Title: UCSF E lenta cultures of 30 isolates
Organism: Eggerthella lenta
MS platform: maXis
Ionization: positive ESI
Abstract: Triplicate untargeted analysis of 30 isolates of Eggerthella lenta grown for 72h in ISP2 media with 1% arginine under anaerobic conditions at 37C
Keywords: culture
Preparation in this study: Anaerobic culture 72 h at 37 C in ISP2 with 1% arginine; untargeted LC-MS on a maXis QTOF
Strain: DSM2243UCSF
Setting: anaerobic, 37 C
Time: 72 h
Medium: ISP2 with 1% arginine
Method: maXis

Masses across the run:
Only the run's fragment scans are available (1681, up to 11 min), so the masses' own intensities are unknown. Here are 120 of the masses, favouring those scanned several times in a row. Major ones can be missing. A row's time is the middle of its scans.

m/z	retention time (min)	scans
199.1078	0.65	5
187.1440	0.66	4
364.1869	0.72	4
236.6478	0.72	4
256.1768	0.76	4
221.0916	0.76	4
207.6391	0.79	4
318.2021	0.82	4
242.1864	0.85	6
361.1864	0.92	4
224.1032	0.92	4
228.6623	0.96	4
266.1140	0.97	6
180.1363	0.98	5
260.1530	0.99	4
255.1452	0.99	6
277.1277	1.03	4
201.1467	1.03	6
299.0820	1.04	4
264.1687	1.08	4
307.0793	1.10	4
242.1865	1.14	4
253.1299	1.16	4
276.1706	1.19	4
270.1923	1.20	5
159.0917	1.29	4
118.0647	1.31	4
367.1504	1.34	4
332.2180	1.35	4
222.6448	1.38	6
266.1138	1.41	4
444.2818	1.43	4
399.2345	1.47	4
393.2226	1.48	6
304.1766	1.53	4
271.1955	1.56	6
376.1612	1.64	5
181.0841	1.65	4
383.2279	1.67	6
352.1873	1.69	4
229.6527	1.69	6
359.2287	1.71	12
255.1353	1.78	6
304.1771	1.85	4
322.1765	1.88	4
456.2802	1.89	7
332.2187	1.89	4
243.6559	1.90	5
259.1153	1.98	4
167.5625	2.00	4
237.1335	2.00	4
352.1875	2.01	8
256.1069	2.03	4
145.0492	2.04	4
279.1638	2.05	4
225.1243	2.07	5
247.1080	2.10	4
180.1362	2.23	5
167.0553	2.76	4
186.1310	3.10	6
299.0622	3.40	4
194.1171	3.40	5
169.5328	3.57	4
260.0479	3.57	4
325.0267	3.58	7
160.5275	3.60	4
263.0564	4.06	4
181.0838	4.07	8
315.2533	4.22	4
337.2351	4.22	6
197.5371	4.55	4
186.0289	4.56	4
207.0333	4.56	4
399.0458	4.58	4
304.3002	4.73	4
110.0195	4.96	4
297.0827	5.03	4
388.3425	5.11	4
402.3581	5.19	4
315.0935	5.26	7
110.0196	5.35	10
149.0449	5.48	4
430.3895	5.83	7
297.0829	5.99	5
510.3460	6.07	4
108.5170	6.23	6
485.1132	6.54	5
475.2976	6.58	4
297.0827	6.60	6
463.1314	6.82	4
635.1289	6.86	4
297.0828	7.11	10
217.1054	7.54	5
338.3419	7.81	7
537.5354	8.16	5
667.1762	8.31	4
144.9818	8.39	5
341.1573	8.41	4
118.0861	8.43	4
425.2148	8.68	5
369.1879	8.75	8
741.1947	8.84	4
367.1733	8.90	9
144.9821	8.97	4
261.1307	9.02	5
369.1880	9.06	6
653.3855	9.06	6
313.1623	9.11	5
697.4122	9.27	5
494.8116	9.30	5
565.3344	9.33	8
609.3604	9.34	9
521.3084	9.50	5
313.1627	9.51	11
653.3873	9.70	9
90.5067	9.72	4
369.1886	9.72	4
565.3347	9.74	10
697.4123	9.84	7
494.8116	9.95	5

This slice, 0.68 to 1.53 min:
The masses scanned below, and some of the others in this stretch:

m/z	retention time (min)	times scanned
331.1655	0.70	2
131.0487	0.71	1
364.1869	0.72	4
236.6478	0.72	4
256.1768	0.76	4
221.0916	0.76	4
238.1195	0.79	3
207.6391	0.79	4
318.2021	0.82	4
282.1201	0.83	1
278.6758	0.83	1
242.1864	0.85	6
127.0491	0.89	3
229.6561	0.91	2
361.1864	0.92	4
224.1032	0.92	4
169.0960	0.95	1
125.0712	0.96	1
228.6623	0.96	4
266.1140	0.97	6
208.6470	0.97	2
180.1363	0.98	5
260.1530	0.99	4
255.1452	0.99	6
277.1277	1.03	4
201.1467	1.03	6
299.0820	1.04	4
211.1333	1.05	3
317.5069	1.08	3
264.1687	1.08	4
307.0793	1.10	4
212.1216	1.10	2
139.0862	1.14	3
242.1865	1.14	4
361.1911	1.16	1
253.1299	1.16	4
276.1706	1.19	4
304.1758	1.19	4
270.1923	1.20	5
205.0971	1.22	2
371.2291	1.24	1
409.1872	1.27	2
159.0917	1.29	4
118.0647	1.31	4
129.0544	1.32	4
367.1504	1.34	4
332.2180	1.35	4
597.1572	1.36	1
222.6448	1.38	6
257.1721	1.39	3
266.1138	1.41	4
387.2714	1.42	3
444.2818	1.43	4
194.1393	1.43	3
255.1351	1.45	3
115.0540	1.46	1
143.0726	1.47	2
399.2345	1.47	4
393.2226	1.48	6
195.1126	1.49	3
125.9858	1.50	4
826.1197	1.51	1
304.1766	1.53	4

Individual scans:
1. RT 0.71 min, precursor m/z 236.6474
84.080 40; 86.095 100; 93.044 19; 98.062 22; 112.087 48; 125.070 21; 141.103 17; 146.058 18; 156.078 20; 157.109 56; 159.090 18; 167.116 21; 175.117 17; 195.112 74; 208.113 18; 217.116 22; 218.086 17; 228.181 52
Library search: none. Formula: undetermined.

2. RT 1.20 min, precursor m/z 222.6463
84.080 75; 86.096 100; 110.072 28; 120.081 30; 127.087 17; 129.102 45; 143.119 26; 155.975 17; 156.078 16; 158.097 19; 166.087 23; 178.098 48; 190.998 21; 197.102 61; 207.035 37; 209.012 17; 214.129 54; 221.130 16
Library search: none. Formula: undetermined.

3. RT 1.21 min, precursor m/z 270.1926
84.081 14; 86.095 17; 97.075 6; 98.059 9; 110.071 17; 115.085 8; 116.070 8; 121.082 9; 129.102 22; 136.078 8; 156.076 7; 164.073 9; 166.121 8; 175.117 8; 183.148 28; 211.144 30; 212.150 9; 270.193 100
Tentatively cyclo(L-Leu-Arg), CC(C)CC1NC(=O)C(CCCNC(=N)N)NC1=O or a related isomer (C12H23N5O2, [M+H]+). Likely class: Carboxylic acids and derivatives. A better scan would help confirm this.
Possible structures for C12H23N5O2 [M+H]+ (probability):
  cyclo(L-Leu-Arg), CC(C)CC1NC(=O)C(CCCNC(=N)N)NC1=O: 0.35
  CCC(C)C1NC(=O)C(CCCNC(=N)N)NC1=O (in silico): 0.05
  none of these: 0.60

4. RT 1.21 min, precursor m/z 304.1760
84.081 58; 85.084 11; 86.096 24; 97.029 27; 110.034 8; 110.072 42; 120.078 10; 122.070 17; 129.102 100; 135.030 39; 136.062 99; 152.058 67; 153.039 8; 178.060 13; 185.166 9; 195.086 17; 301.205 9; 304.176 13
Ion formula probably C15H22N5O2+. A better scan would help confirm this.
Possible structures for C15H21N5O2 [M+H]+ (probability):
  N=C(N)NCCCC1NC(=O)C(Cc2ccccc2)NC1=O: 0.47
  none of these: 0.53

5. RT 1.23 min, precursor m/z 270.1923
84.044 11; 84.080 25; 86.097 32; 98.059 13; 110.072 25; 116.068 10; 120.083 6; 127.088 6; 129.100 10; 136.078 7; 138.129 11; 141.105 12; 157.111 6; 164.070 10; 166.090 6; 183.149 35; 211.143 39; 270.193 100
Ion C12H24N5O2+, likely [M+H]+ of C12H23N5O2; structure open. Likely class: Carboxylic acids and derivatives. A better scan would help confirm this.
Possible structures for C12H23N5O2 [M+H]+ (probability):
  cyclo(L-Leu-Arg), CC(C)CC1NC(=O)C(CCCNC(=N)N)NC1=O: 0.35
  CCC(C)C1NC(=O)C(CCCNC(=N)N)NC1=O (in silico): 0.05
  none of these: 0.60

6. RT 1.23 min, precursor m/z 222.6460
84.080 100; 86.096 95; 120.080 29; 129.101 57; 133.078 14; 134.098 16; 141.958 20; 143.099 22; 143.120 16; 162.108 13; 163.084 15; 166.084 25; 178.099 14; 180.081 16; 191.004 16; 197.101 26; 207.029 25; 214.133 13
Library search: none. Formula: undetermined.

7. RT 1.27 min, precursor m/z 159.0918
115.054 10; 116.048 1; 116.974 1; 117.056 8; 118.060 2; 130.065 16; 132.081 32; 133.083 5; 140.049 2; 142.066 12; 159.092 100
Ion C10H11N2+, likely [M+H]+ of C10H10N2; structure open. A better scan would help confirm this.
Possible structures for C10H10N2 [M+H]+ (probability):
  1,2,3,4-tetrahydropyrrolo[2,3-b]indole, c1ccc2c3c([nH]c2c1)NCC3: 0.26
  4-(1H-pyridin-4-ylidene)-1H-pyridine, C1=CC(=C2C=CNC=C2)C=CN1: 0.06
  3-(aziridin-2-yl)-1H-indole, c1ccc2c(C3CN3)c[nH]c2c1: 0.04
  1,2,3,4-tetrahydropyrrolo[3,4-b]indole, c1ccc2c3c([nH]c2c1)CNC3: 0.04
  2-(1H-indol-3-yl)ethanimine, N=CCc1c[nH]c2ccccc12: 0.03
  none of these: 0.57

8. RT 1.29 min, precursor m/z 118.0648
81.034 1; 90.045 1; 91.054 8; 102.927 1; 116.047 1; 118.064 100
Composition C8H8N+; not identified further. A better scan would help confirm this.

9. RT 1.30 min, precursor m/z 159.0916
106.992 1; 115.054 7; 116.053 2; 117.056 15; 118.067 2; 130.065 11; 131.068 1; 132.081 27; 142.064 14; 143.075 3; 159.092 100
Ion C10H11N2+, likely [M+H]+ of C10H10N2; structure open. A better scan would help confirm this.
Possible structures for C10H10N2 [M+H]+ (probability):
  1,2,3,4-tetrahydropyrrolo[2,3-b]indole, c1ccc2c3c([nH]c2c1)NCC3: 0.26
  4-(1H-pyridin-4-ylidene)-1H-pyridine, C1=CC(=C2C=CNC=C2)C=CN1: 0.06
  3-(aziridin-2-yl)-1H-indole, c1ccc2c(C3CN3)c[nH]c2c1: 0.04
  1,2,3,4-tetrahydropyrrolo[3,4-b]indole, c1ccc2c3c([nH]c2c1)CNC3: 0.04
  2-(1H-indol-3-yl)ethanimine, N=CCc1c[nH]c2ccccc12: 0.03
  none of these: 0.57

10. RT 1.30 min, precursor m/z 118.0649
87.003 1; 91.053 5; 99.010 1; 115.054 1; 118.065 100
Composition C8H8N+; not identified further. A better scan would help confirm this.

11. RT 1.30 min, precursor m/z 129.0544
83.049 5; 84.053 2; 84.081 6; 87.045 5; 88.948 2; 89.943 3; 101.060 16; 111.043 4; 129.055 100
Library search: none. Formula: undetermined. Neutral losses: H2O to 111.043, CO to 101.060, C2H2O to 87.045, CH2O2 to 83.049. Small ions: 101.060 C5H9O2+, 87.045 C4H7O2+.

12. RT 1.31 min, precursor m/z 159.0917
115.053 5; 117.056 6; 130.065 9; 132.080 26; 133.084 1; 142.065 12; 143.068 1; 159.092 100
Composition C10H11N2+; not identified further. A better scan would help confirm this.

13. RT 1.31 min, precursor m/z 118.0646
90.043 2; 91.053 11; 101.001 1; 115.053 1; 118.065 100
Composition C8H8N+; not identified further. A better scan would help confirm this.

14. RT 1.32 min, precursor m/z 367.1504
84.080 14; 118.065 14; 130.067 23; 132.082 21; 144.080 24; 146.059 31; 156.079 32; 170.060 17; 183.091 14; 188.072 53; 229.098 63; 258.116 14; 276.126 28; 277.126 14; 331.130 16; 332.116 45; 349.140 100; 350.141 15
Peaks explained: 349.140 C17H21N2O6+, 229.098 C13H13N2O2+. Likely 1-beta-D-Glucopyranosyl-L-tryptophan, NC(Cc1cn(C2OC(CO)C(O)C(O)C2O)c2ccccc12)C(=O)O or a close isomer (C17H22N2O7, [M+H]+).

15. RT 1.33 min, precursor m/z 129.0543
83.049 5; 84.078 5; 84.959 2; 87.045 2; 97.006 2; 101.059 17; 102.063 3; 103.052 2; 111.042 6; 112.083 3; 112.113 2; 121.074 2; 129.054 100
Composition C6H9O3+; not identified further. A better scan would help confirm this.

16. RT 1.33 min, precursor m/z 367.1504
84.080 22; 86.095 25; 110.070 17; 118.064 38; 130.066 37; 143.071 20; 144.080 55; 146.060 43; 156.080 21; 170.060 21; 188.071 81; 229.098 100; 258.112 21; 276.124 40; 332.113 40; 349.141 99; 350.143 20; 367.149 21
Fragments: 349.141 C17H21N2O6+, 229.098 C13H13N2O2+. Likely 1-beta-D-Glucopyranosyl-L-tryptophan, NC(Cc1cn(C2OC(CO)C(O)C(O)C2O)c2ccccc12)C(=O)O or a close isomer (C17H22N2O7, [M+H]+).
Possible structures for C17H22N2O7 [M+H]+ (probability):
  1-beta-D-Glucopyranosyl-L-tryptophan, NC(Cc1cn(C2OC(CO)C(O)C(O)C2O)c2ccccc12)C(=O)O: 0.18
  Tryptophan 2-C-mannoside, NC(Cc1c(C2OC(CO)C(O)C(O)C2O)[nH]c2ccccc12)C(=O)O: 0.11
  none of these: 0.71

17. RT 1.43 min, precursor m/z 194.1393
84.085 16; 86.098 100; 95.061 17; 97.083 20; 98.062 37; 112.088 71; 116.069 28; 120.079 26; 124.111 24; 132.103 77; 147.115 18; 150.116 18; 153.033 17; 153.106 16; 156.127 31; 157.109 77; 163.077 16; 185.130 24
Ion formula probably C8H20NO4+. A better scan would help confirm this. Much of the strong signal is not assigned to this ion.

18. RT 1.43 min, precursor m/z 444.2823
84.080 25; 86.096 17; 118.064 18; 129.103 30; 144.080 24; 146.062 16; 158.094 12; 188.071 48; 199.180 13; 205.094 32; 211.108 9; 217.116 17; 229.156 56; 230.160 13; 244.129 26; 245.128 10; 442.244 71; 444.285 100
Ion C20H38N5O6+, likely [M+H]+ of C20H37N5O6; structure open. A better scan would help confirm this.

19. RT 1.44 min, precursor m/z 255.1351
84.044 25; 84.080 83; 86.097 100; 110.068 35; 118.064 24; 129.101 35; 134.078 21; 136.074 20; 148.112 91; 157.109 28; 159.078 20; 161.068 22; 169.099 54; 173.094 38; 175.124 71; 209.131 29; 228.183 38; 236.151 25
Ion formula probably C12H19N2O4+.

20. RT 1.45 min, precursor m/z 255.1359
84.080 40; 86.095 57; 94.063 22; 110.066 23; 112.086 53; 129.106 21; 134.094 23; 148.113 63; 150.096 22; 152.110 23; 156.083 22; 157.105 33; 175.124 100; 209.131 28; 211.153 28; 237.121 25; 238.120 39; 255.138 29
Ion formula probably C12H19N2O4+. A better scan would help confirm this.

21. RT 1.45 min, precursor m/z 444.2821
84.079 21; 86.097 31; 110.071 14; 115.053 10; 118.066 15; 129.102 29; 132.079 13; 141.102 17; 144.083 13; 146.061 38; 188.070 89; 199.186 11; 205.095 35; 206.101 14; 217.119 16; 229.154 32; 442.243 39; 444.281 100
Ion C20H38N5O6+, likely [M+H]+ of C20H37N5O6; structure open. A better scan would help confirm this.

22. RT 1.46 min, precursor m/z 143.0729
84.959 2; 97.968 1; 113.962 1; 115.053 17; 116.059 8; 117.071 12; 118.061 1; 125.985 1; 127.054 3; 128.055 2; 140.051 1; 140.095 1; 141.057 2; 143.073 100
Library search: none. Formula: undetermined. Small ions: 127.054 C10H7+.

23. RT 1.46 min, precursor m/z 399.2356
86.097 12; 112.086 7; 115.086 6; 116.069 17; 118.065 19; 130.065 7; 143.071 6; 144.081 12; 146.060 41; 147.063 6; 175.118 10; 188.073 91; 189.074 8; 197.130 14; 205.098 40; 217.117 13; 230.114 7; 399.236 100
Ion formula probably C17H31N6O5+.

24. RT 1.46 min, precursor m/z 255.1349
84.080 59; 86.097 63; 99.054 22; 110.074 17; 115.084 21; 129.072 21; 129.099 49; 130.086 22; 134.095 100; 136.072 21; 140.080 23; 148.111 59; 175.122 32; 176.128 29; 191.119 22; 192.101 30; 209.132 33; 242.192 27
Fragment formulas: 148.111 C10H14N+, 86.097 C5H12N+. Ion formula probably C12H19N2O4+.

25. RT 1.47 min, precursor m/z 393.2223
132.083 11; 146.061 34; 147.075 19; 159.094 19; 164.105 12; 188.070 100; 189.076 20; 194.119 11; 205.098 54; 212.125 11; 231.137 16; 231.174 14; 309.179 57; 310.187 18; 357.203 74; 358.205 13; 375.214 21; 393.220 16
Ion formula probably C17H33N2O8+. A better scan would help confirm this.

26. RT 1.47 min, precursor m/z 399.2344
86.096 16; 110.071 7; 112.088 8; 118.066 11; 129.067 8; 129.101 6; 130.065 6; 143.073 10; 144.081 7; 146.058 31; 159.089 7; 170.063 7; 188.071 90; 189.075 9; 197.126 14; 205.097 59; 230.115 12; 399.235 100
Tentatively Pyroglutamylisoleucylarginine, CCC(C)C(NC(=O)C1CCC(=O)N1)C(=O)NC(CCCN=C(N)N)C(=O)O or a related isomer (C17H30N6O5, [M+H]+).

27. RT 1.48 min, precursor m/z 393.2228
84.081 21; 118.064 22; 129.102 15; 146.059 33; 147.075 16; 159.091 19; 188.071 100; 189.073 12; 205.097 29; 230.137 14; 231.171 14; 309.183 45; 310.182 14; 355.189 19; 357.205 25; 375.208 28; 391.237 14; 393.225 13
Ion formula probably C17H33N2O8+. A better scan would help confirm this.

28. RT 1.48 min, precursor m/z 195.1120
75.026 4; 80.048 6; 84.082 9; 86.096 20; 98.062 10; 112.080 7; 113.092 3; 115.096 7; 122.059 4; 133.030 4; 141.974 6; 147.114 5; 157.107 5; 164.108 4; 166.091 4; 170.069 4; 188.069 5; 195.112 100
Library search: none. Formula: undetermined. Small ions: 164.108 C10H14NO+, 86.096 C5H12N+. Often a marker: 86.096 (leucine or isoleucine immonium); isomers are possible.

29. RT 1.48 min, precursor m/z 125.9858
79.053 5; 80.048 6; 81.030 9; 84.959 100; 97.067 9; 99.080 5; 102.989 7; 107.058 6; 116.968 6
Probably not a sample metabolite as such: calcium adduct ion, CaC3H4NO2+. A better scan would help confirm this.

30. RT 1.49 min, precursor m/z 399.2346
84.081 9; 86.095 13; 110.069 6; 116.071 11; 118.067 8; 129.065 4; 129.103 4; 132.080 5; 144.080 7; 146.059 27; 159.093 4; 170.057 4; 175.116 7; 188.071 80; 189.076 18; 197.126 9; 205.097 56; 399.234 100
Tentatively Pyroglutamylisoleucylarginine, CCC(C)C(NC(=O)C1CCC(=O)N1)C(=O)NC(CCCN=C(N)N)C(=O)O or a related isomer (C17H30N6O5, [M+H]+).

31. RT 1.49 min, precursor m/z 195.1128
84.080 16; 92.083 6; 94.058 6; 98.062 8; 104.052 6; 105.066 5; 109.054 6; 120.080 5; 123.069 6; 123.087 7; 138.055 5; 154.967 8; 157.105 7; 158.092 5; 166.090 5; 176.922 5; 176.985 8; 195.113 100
Assigned product ions: 138.055 C7H8NO2+, 120.080 C8H10N+, 105.066 C3H9N2O2+, 84.080 C5H10N+. Ion formula probably C10H15N2O2+.

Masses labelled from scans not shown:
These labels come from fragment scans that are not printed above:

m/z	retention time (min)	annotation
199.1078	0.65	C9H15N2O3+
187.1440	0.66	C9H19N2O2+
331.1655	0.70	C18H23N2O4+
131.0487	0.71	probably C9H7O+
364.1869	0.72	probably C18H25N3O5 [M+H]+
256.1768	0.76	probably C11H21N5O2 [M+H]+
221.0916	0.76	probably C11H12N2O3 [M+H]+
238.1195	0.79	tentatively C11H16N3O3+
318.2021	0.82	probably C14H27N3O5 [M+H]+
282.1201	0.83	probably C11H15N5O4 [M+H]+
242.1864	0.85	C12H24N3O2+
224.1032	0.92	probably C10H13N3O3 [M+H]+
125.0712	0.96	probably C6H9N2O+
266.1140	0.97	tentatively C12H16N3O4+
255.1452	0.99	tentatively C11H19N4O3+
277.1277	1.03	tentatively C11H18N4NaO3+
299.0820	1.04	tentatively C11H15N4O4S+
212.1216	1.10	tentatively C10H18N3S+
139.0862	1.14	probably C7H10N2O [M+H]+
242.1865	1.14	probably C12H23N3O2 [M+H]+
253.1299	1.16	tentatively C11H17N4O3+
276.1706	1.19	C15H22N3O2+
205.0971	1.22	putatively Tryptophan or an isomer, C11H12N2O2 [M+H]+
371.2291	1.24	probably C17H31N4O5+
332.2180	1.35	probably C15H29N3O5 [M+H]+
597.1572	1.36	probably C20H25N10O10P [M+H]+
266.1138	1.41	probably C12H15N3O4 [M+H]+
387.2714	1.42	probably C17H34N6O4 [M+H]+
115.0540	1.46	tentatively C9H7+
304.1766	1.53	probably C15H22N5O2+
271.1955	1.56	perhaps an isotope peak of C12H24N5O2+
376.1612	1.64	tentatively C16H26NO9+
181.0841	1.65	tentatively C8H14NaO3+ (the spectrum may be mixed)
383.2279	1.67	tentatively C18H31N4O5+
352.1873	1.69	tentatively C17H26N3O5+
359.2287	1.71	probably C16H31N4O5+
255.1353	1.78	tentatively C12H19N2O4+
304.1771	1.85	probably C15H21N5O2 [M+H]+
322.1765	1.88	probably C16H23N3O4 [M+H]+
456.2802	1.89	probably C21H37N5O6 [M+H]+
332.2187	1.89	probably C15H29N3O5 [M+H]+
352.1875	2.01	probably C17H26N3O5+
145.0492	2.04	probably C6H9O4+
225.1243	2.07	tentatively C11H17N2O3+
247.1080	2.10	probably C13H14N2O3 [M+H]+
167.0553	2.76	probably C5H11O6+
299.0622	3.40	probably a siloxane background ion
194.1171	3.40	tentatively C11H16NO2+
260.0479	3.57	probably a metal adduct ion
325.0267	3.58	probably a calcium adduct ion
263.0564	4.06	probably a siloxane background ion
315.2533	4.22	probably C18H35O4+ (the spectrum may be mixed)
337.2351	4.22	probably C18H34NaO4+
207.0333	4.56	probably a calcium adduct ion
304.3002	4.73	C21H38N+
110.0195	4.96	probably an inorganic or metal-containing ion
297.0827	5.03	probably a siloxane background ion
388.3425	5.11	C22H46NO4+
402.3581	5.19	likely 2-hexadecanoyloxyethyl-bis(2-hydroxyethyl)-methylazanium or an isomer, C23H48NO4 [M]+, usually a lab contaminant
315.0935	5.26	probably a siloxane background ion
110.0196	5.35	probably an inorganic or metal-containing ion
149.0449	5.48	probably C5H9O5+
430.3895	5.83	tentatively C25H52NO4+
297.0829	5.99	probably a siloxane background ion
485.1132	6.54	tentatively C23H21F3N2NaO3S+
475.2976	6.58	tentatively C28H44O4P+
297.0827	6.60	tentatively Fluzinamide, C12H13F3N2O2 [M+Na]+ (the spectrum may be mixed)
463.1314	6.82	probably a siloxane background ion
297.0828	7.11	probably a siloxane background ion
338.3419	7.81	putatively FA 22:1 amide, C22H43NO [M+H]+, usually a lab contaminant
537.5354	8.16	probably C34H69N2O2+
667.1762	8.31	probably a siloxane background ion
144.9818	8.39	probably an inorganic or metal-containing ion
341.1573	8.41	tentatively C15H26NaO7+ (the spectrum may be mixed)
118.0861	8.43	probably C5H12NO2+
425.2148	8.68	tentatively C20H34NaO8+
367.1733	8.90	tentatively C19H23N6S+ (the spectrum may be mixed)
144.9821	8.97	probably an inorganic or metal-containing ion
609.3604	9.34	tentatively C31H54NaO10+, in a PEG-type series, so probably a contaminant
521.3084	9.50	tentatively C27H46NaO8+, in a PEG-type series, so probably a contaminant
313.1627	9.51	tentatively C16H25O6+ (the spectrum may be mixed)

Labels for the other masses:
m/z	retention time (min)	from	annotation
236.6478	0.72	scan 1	no label
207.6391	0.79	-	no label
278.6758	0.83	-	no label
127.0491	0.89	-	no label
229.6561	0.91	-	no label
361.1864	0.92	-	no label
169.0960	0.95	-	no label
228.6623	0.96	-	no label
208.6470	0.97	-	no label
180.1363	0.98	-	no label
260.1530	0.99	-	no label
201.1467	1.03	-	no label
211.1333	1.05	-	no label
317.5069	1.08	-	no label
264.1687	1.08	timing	probably [M+Na]+ of the molecule that gives 242.1865 (C12H23N3O2)
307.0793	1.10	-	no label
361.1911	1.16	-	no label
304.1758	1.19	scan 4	tentatively C15H22N5O2+
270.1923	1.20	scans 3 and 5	tentatively cyclo(L-Leu-Arg) or an isomer, C12H23N5O2 [M+H]+
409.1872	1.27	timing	probably [2M+H]+ of the molecule that gives 205.0971 (putatively Tryptophan or an isomer)
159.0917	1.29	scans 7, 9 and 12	probably C10H10N2 [M+H]+
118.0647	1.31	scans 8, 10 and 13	probably C8H8N+
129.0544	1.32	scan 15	probably C6H9O3+
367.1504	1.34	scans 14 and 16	likely 1-beta-D-Glucopyranosyl-L-tryptophan or an isomer, C17H22N2O7 [M+H]+
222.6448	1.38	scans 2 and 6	no label
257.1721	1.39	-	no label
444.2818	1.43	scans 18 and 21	probably C20H37N5O6 [M+H]+
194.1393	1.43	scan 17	tentatively C8H20NO4+ (the spectrum may be mixed)
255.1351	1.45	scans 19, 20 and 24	tentatively C12H19N2O4+
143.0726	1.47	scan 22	no label
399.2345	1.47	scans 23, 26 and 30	tentatively Pyroglutamylisoleucylarginine or an isomer, C17H30N6O5 [M+H]+
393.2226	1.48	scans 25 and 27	tentatively C17H33N2O8+
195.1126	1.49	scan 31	tentatively C10H15N2O2+
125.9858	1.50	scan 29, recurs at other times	probably a calcium adduct ion (perhaps background, or a peak's tail)
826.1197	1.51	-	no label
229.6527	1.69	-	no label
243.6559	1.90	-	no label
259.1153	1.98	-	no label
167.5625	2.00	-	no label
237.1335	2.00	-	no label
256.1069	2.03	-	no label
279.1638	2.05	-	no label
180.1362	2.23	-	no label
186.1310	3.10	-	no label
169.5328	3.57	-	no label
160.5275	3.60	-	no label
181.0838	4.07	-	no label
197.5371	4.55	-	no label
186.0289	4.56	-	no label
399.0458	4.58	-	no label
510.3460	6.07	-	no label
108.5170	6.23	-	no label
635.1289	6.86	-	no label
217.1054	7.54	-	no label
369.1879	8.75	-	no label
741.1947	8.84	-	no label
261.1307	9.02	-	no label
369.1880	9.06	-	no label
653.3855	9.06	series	probably a PEG-type polymer or detergent, in a series with steps of C2H4O
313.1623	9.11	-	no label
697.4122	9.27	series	probably a PEG-type polymer or detergent, in a series with steps of C2H4O
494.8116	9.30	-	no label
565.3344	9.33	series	probably a PEG-type polymer or detergent, in a series with steps of C2H4O
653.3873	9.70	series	probably a PEG-type polymer or detergent, in a series with steps of C2H4O
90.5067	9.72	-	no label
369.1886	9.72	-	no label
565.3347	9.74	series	probably a PEG-type polymer or detergent, in a series with steps of C2H4O
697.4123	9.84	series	probably a PEG-type polymer or detergent, in a series with steps of C2H4O
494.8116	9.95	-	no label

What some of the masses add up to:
- At 1.14 min, 2 masses probably come from one molecule, C12H23N3O2: 242.1865 [M+H]+ and 264.1687 [M+Na]+.
- At 1.22 min, 2 masses probably come from one molecule, putatively Tryptophan or an isomer (C11H12N2O2): 205.0971 [M+H]+ and 409.1872 [2M+H]+.